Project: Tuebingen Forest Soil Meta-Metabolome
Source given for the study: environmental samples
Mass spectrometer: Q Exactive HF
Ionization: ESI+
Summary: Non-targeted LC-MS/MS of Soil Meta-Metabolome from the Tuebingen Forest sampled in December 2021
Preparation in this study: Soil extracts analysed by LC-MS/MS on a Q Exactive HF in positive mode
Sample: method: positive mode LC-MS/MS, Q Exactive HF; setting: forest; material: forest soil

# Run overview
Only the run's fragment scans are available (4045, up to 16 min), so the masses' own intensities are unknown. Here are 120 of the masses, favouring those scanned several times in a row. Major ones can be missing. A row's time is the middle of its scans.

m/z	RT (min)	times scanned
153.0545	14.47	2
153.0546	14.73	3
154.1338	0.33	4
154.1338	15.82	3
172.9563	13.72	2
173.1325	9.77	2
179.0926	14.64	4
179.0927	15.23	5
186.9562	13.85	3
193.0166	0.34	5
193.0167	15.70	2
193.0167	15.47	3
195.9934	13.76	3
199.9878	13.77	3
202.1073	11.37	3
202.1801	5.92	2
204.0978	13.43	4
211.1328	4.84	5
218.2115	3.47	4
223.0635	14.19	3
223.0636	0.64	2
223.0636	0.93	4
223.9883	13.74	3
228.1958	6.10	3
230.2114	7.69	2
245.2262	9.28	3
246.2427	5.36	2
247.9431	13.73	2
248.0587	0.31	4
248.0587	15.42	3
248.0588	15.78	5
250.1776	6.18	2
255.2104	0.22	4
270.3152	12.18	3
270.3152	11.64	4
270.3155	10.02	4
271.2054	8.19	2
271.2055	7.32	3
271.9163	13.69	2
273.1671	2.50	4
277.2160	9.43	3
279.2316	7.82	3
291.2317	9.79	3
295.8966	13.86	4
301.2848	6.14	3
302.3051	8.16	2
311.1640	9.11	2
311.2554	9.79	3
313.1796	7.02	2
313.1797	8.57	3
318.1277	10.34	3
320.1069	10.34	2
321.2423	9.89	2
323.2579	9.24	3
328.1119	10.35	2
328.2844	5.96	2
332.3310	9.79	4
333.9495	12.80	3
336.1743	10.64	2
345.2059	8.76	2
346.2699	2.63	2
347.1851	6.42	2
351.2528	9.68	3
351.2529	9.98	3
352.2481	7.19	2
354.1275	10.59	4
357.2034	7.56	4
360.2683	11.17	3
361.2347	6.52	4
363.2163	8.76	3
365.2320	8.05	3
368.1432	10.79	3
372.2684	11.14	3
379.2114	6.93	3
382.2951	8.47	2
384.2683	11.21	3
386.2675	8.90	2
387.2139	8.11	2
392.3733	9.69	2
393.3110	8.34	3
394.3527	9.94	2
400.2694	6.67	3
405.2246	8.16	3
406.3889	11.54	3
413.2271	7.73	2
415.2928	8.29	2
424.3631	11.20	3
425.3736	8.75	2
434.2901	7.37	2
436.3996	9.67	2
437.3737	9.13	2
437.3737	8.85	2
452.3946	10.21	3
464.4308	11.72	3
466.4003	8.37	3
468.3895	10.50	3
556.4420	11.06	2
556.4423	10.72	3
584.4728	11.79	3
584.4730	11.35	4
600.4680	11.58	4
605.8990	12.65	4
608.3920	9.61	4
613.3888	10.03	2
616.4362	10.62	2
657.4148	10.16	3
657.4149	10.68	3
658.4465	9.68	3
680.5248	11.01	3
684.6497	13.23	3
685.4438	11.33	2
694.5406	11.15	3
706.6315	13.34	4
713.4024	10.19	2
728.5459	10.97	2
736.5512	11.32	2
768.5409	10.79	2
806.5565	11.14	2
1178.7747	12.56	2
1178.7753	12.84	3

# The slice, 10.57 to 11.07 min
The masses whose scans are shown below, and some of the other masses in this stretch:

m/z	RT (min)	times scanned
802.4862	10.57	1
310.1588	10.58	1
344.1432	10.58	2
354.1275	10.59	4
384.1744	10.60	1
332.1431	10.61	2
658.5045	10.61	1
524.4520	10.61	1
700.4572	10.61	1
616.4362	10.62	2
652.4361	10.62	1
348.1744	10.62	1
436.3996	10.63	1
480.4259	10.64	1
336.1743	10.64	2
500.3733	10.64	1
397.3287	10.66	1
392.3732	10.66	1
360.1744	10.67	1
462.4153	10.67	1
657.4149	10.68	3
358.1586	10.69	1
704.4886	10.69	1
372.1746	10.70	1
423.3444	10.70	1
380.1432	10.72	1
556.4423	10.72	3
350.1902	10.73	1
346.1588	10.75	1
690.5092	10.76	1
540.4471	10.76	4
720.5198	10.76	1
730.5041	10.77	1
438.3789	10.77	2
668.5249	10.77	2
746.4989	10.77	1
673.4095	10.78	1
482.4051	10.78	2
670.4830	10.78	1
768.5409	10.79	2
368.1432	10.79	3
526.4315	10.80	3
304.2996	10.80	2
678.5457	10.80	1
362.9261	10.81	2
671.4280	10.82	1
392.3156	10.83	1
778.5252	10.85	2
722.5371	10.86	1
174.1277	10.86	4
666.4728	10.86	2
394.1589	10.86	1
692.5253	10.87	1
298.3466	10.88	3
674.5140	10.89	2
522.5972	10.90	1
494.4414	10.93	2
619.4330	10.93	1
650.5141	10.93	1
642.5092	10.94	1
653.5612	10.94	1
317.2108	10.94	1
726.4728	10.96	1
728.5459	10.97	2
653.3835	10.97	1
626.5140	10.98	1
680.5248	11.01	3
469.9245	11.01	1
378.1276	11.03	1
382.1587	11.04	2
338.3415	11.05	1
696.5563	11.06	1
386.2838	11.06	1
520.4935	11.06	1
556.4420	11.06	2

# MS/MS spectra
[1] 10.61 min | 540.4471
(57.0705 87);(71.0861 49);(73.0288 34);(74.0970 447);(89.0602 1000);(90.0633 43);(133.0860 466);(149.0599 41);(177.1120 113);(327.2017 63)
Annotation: Ion formula C28H62NO8+; adduct and structure open. Estimated probability 0.94. Class: Organooxygen compounds.
Annotated peaks:
  327.2017 = C14H31O8+
  149.0599 = C9H9O2+
  71.0861 = C5H11+
  57.0705 = C4H9+

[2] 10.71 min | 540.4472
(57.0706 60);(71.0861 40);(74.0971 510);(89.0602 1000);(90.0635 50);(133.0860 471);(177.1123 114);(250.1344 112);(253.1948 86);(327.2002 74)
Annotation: Ion formula C28H62NO8+; adduct and structure open. Estimated probability 0.94. Class: Organooxygen compounds.
Annotated peaks:
  253.1948 = C19H25+
  57.0706 = C4H9+

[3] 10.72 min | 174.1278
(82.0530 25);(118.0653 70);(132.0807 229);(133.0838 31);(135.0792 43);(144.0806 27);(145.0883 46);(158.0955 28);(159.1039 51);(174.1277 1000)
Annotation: Ion C12H16N+, likely [M+H]+ of C12H15N; structure open. Estimated probability 1.00.
Chance of each structure for C12H15N [M+H]+:
  2,2,4-Trimethyl-1,2-dihydroquinoline, CC1=CC(C)(C)Nc2ccccc21, p=0.20
  none of these, p=0.80
Annotated peaks:
  174.1277 = C12H16N+ precursor
  159.1039 = C11H13N+•
  145.0883 = C10H11N+•
  144.0806 = C10H10N+
  132.0807 = C9H10N+
  118.0653 = C8H8N+

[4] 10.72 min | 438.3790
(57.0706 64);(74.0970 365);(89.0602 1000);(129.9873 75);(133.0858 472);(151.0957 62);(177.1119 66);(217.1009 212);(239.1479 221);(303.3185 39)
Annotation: Ion formula C23H52NO6+; adduct and structure open. Estimated probability 0.97. Class: Organooxygen compounds.
Annotated peaks:
  57.0706 = C4H9+

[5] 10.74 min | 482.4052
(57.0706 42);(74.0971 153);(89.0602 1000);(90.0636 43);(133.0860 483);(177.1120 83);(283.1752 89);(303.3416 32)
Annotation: Ion C25H56NO7+, likely [M+NH4]+ of C25H52O7; structure open. Estimated probability 0.93. Class: Organooxygen compounds.
Chance of each structure for C25H52O7 [M+NH4]+:
  CCCCCCCCCCCCCOCCOCCOCCOCCOCCOCCO, p=0.21
  CCCCCCCCCCCC(C)OCCOCCOCCOCCOCCOCCO (in silico), p=0.12
  CC(C)CCCCCCCCCCOCCOCCOCCOCCOCCOCCO, p=0.03
  none of these, p=0.64
Annotated peaks:
  283.1752 = C12H27O7+
  57.0706 = C4H9+

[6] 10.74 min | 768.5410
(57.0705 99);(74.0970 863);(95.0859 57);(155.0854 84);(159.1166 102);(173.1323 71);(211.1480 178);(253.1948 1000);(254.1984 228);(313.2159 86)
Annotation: Low-mass fragments fit 173.1323 C13H17+, 159.1166 C12H15+, 155.0854 C12H11+, 95.0859 C7H11+, 74.0970 C4H12N+. No formula scored well. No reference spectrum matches.

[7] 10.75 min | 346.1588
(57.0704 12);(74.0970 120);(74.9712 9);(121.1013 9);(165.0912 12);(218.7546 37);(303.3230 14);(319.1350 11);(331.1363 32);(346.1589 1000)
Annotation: Low-mass fragments fit 165.0912 C10H13O2+, 57.0704 C4H9+. No formula scored well. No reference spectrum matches.

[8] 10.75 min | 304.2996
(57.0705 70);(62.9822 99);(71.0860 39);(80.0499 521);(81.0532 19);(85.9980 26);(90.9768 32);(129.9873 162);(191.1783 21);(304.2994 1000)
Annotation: Cetylpyridinium, CCCCCCCCCCCCCCCC[n+]1ccccc1 or a close isomer (C21H38N, [M]+). Estimated probability 0.91. Class: Pyridines and derivatives.
Annotated peaks:
  304.2994 = C21H38N+ precursor
  80.0499 = C5H6N+
  71.0860 = C5H11+
  57.0705 = C4H9+

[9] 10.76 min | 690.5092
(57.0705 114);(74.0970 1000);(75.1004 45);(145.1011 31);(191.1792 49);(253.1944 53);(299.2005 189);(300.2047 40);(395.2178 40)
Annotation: Best ion formula, uncertain: C44H68NO5+. Estimated probability 0.84.
Annotated peaks:
  299.2005 = C20H27O2+
  253.1944 = C19H25+
  191.1792 = C14H23+
  57.0705 = C4H9+

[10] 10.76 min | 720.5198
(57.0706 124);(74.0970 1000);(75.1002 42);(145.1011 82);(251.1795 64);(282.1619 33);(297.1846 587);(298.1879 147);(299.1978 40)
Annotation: Low-mass fragments fit 145.1011 C11H13+, 74.0970 C4H12N+. No formula scored well. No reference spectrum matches.

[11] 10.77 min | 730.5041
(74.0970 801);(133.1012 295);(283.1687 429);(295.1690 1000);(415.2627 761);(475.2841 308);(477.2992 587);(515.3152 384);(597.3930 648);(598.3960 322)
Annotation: Low-mass fragments fit 74.0970 C4H12N+. No formula scored well. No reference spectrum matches.

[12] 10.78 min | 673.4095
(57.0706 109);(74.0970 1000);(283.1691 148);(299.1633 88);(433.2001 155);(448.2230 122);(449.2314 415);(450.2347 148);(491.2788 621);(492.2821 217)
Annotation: Low-mass fragments fit 74.0970 C4H12N+. No formula scored well. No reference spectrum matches.

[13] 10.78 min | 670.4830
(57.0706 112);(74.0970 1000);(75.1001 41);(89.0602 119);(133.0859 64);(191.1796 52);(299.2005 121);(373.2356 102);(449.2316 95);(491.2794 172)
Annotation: Low-mass fragments fit 89.0602 C4H9O2+, 74.0970 C4H12N+. Ranked ion formulas (unconfirmed): C44H64NO4+, score 0.30. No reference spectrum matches.

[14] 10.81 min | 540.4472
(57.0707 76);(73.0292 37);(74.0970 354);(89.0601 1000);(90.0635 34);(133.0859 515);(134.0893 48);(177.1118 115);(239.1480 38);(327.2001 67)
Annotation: Ion formula C28H62NO8+; adduct and structure open. Estimated probability 0.94. Class: Organooxygen compounds.
Annotated peaks:
  57.0707 = C4H9+

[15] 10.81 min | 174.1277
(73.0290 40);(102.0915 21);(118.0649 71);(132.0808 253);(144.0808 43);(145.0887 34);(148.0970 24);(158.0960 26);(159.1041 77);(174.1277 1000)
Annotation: Likely 2,2,4-Trimethyl-1,2-dihydroquinoline, CC1=CC(C)(C)Nc2ccccc21 (C12H15N, [M+H]+). Estimated probability 0.84.
Chance of each structure for C12H15N [M+H]+:
  2,2,4-Trimethyl-1,2-dihydroquinoline, CC1=CC(C)(C)Nc2ccccc21, p=0.84
  none of these, p=0.16
Annotated peaks:
  174.1277 = C12H16N+ precursor
  159.1041 = C11H13N+•
  158.0960 = C11H12N+
  145.0887 = C10H11N+•
  144.0808 = C10H10N+
  132.0808 = C9H10N+
  118.0649 = C8H8N+

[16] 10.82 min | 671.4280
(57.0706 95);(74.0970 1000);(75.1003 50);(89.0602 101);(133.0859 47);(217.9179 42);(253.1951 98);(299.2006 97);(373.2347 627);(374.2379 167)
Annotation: Low-mass fragments fit 89.0602 C4H9O2+, 74.0970 C4H12N+. No formula scored well. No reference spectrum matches.

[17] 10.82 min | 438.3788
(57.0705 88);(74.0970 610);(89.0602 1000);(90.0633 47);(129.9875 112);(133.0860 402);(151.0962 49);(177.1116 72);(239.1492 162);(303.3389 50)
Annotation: Ion formula C23H52NO6+; adduct and structure open. Estimated probability 0.97.
Annotated peaks:
  239.1492 = C10H23O6+
  151.0962 = C6H15O4+
  57.0705 = C4H9+

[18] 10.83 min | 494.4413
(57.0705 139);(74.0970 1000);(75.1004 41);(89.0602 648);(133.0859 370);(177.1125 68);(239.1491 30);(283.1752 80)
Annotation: Best ion formula, uncertain: C27H60NO6+. Estimated probability 0.81.
Annotated peaks:
  57.0705 = C4H9+

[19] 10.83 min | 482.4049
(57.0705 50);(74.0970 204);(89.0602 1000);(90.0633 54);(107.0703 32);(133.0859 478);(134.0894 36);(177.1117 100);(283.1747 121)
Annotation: Ion formula C25H56NO7+; adduct and structure open. Estimated probability 0.95.
Annotated peaks:
  283.1747 = C12H27O7+
  57.0705 = C4H9+

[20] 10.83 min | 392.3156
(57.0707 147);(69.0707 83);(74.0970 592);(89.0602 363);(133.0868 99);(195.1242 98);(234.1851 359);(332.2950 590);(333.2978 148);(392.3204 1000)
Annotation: Mass differences fit C2H4O2 to 332.2950. Low-mass fragments fit 89.0602 C4H9O2+. Commonly read as 89.0602 (polyethylene glycol unit), though other structures fit. No formula scored well. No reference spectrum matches.

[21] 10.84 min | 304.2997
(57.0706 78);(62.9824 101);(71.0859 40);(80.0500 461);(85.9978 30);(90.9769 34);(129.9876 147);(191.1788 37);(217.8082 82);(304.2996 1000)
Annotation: Cetylpyridinium, CCCCCCCCCCCCCCCC[n+]1ccccc1 or a close isomer (C21H38N, [M]+). Estimated probability 0.90. Class: Pyridines and derivatives.
Annotated peaks:
  304.2996 = C21H38N+ precursor
  191.1788 = C14H23+
  80.0500 = C5H6N+
  71.0859 = C5H11+
  57.0706 = C4H9+

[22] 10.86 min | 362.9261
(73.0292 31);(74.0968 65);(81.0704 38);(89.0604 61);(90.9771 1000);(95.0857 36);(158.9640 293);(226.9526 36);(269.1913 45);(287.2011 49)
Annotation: Likely salt cluster ion. A better scan would help confirm this. Estimated probability 0.92.

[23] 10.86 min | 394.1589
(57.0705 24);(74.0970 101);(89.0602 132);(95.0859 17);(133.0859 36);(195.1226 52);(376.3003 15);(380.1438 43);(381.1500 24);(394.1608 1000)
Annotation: Low-mass fragments fit 95.0859 C7H11+, 89.0602 C4H9O2+. Commonly read as 89.0602 (polyethylene glycol unit), though other structures fit. No formula scored well. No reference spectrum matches.

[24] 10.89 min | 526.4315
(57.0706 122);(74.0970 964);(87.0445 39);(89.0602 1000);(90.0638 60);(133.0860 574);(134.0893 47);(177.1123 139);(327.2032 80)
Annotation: Ion formula C27H60NO8+; adduct and structure open. Estimated probability 0.91. Class: Organooxygen compounds.
Annotated peaks:
  57.0706 = C4H9+

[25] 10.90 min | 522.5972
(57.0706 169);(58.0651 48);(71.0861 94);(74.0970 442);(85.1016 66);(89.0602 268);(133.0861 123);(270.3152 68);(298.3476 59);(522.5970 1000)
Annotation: Ion formula C36H76N+; adduct and structure open. Estimated probability 0.98.
Chance of each structure for C36H76N [M]+:
  hexadecyl-dimethyl-octadecylazanium, CCCCCCCCCCCCCCCCCC[N+](C)(C)CCCCCCCCCCCCCCCC, p=0.07
  diethyl(dihexadecyl)azanium, CCCCCCCCCCCCCCCC[N+](CC)(CC)CCCCCCCCCCCCCCCC, p=0.04
  none of these, p=0.89
Annotated peaks:
  522.5970 = C36H76N+ precursor
  298.3476 = C20H44N+
  270.3152 = C18H40N+
  85.1016 = C6H13+
  74.0970 = C4H12N+
  71.0861 = C5H11+
  58.0651 = C3H8N+
  57.0706 = C4H9+

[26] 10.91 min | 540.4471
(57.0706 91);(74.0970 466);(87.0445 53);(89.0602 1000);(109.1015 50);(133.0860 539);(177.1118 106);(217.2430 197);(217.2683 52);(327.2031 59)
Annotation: Ion formula C28H62NO8+; adduct and structure open. Estimated probability 0.94. Class: Organooxygen compounds.
Annotated peaks:
  109.1015 = C8H13+
  87.0445 = C4H7O2+
  57.0706 = C4H9+

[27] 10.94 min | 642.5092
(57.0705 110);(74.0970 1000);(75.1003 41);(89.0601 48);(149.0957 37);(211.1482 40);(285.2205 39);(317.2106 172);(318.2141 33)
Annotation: Ion formula C40H68NO5+; adduct and structure open. Estimated probability 0.97.
Annotated peaks:
  317.2106 = C20H29O3+
  57.0705 = C4H9+

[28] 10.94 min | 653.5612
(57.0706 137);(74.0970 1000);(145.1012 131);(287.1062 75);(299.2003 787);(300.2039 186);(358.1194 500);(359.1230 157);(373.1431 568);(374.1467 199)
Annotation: Low-mass fragments fit 145.1012 C11H13+, 74.0970 C4H12N+. No formula scored well. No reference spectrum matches.

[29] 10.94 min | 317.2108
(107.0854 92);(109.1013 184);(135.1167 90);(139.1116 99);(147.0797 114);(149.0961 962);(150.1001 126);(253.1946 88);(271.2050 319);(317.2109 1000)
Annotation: Ion C20H29O3+, likely [M+H]+ of C20H28O3; structure open. Estimated probability 0.98. Class: Prenol lipids.
Chance of each structure for C20H28O3 [M+H]+:
  CC(C)C1C=CC2=C(CCC3C(C)(C(=O)O)CCCC23C)C1=O, p=0.26
  C=CC1(C)CC2CCC3C(C)(C(=O)O)CCCC3(C)C2=CC1=O, p=0.13
  CC(C)C1=CC2=CCC3C(C)(C(=O)O)CCCC3(C)C2CC1=O, p=0.11
  C=C1C(=O)C23CCC1CC2C1(C)CCCC(C)(C(=O)O)C1CC3, p=0.07
  CC1=CC23CCC4C(C)(C(=O)O)CCCC4(C)C2CC1C(=O)C3, p=0.04
  none of these, p=0.39
Annotated peaks:
  317.2109 = C20H29O3+ precursor
  253.1946 = C19H25+
  149.0961 = C10H13O+
  147.0797 = C10H11O+
  139.1116 = C9H15O+
  135.1167 = C10H15+
  109.1013 = C8H13+
  107.0854 = C8H11+

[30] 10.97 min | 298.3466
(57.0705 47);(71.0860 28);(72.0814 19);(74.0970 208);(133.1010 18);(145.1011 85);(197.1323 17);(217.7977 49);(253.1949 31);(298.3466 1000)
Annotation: Ion formula C20H44N+; adduct and structure open. Estimated probability 0.96. Class: Organonitrogen compounds.
Annotated peaks:
  298.3466 = C20H44N+ precursor
  74.0970 = C4H12N+
  72.0814 = C4H10N+
  71.0860 = C5H11+
  57.0705 = C4H9+

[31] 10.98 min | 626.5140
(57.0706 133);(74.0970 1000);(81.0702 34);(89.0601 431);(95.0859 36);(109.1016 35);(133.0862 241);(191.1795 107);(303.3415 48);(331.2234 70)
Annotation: Ion formula C40H68NO4+; adduct and structure open. Estimated probability 0.96.
Annotated peaks:
  191.1795 = C14H23+
  57.0706 = C4H9+

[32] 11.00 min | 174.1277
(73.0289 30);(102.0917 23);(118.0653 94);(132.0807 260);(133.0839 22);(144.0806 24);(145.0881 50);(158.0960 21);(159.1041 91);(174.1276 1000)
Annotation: Likely 2,2,4-Trimethyl-1,2-dihydroquinoline, CC1=CC(C)(C)Nc2ccccc21 (C12H15N, [M+H]+). Estimated probability 0.84.
Chance of each structure for C12H15N [M+H]+:
  2,2,4-Trimethyl-1,2-dihydroquinoline, CC1=CC(C)(C)Nc2ccccc21, p=0.84
  none of these, p=0.16
Annotated peaks:
  174.1276 = C12H16N+ precursor
  159.1041 = C11H13N+•
  158.0960 = C11H12N+
  145.0881 = C10H11N+•
  144.0806 = C10H10N+
  132.0807 = C9H10N+
  118.0653 = C8H8N+

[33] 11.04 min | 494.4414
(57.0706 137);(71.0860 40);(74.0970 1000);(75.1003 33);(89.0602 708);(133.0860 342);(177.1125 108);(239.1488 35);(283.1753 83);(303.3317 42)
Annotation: Best ion formula, uncertain: C27H60NO6+. Estimated probability 0.81.
Annotated peaks:
  57.0706 = C4H9+

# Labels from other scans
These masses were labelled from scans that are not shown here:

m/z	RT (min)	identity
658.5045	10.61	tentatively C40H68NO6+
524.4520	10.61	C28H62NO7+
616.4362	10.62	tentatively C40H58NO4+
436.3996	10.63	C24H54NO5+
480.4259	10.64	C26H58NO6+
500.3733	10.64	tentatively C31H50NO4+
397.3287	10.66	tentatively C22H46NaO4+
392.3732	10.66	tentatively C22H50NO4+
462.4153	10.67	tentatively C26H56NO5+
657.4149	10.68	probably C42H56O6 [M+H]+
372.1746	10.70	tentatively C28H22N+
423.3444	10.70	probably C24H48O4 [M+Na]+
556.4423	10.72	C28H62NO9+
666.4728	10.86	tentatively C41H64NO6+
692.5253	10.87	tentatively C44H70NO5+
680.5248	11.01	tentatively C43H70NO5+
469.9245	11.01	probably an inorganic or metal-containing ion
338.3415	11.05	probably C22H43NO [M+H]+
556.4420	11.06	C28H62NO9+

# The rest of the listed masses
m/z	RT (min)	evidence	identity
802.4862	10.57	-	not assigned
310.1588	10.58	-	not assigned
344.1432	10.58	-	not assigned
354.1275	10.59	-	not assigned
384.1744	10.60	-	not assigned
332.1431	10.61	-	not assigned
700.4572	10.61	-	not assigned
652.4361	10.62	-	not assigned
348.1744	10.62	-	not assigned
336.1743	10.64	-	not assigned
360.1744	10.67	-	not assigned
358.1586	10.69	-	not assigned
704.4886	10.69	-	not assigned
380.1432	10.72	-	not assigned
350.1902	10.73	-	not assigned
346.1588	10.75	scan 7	not assigned
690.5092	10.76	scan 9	tentatively C44H68NO5+
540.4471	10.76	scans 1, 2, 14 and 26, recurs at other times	C28H62NO8+ (perhaps background, or a peak's tail)
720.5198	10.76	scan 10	not assigned
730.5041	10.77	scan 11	not assigned
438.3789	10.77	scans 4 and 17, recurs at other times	C23H52NO6+ (perhaps background, or a peak's tail)
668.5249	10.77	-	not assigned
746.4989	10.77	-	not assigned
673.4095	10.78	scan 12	not assigned
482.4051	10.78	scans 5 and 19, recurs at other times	probably C25H52O7 [M+NH4]+ (perhaps background, or a peak's tail)
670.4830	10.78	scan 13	not assigned
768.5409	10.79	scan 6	not assigned
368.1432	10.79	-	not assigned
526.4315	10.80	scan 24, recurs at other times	C27H60NO8+ (perhaps background, or a peak's tail)
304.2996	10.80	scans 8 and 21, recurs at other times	Cetylpyridinium or an isomer, C21H38N [M]+, usually a lab contaminant (perhaps background, or a peak's tail)
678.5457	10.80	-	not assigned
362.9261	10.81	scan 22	probably a salt cluster ion
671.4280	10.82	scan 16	not assigned
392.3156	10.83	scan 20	not assigned
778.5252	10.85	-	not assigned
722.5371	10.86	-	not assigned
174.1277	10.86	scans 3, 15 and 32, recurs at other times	likely 2,2,4-Trimethyl-1,2-dihydroquinoline, C12H15N [M+H]+, usually a lab contaminant (perhaps background, or a peak's tail)
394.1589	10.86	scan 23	not assigned
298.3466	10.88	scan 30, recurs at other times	C20H44N+ (perhaps background, or a peak's tail)
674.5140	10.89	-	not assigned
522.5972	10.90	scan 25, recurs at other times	C36H76N+ (perhaps background, or a peak's tail)
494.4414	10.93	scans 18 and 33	tentatively C27H60NO6+
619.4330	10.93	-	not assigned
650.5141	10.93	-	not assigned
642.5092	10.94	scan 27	C40H68NO5+
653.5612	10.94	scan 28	not assigned
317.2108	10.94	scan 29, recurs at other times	probably C20H28O3 [M+H]+ (perhaps background, or a peak's tail)
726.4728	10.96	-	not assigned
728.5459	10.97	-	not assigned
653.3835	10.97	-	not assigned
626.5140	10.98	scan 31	C40H68NO4+
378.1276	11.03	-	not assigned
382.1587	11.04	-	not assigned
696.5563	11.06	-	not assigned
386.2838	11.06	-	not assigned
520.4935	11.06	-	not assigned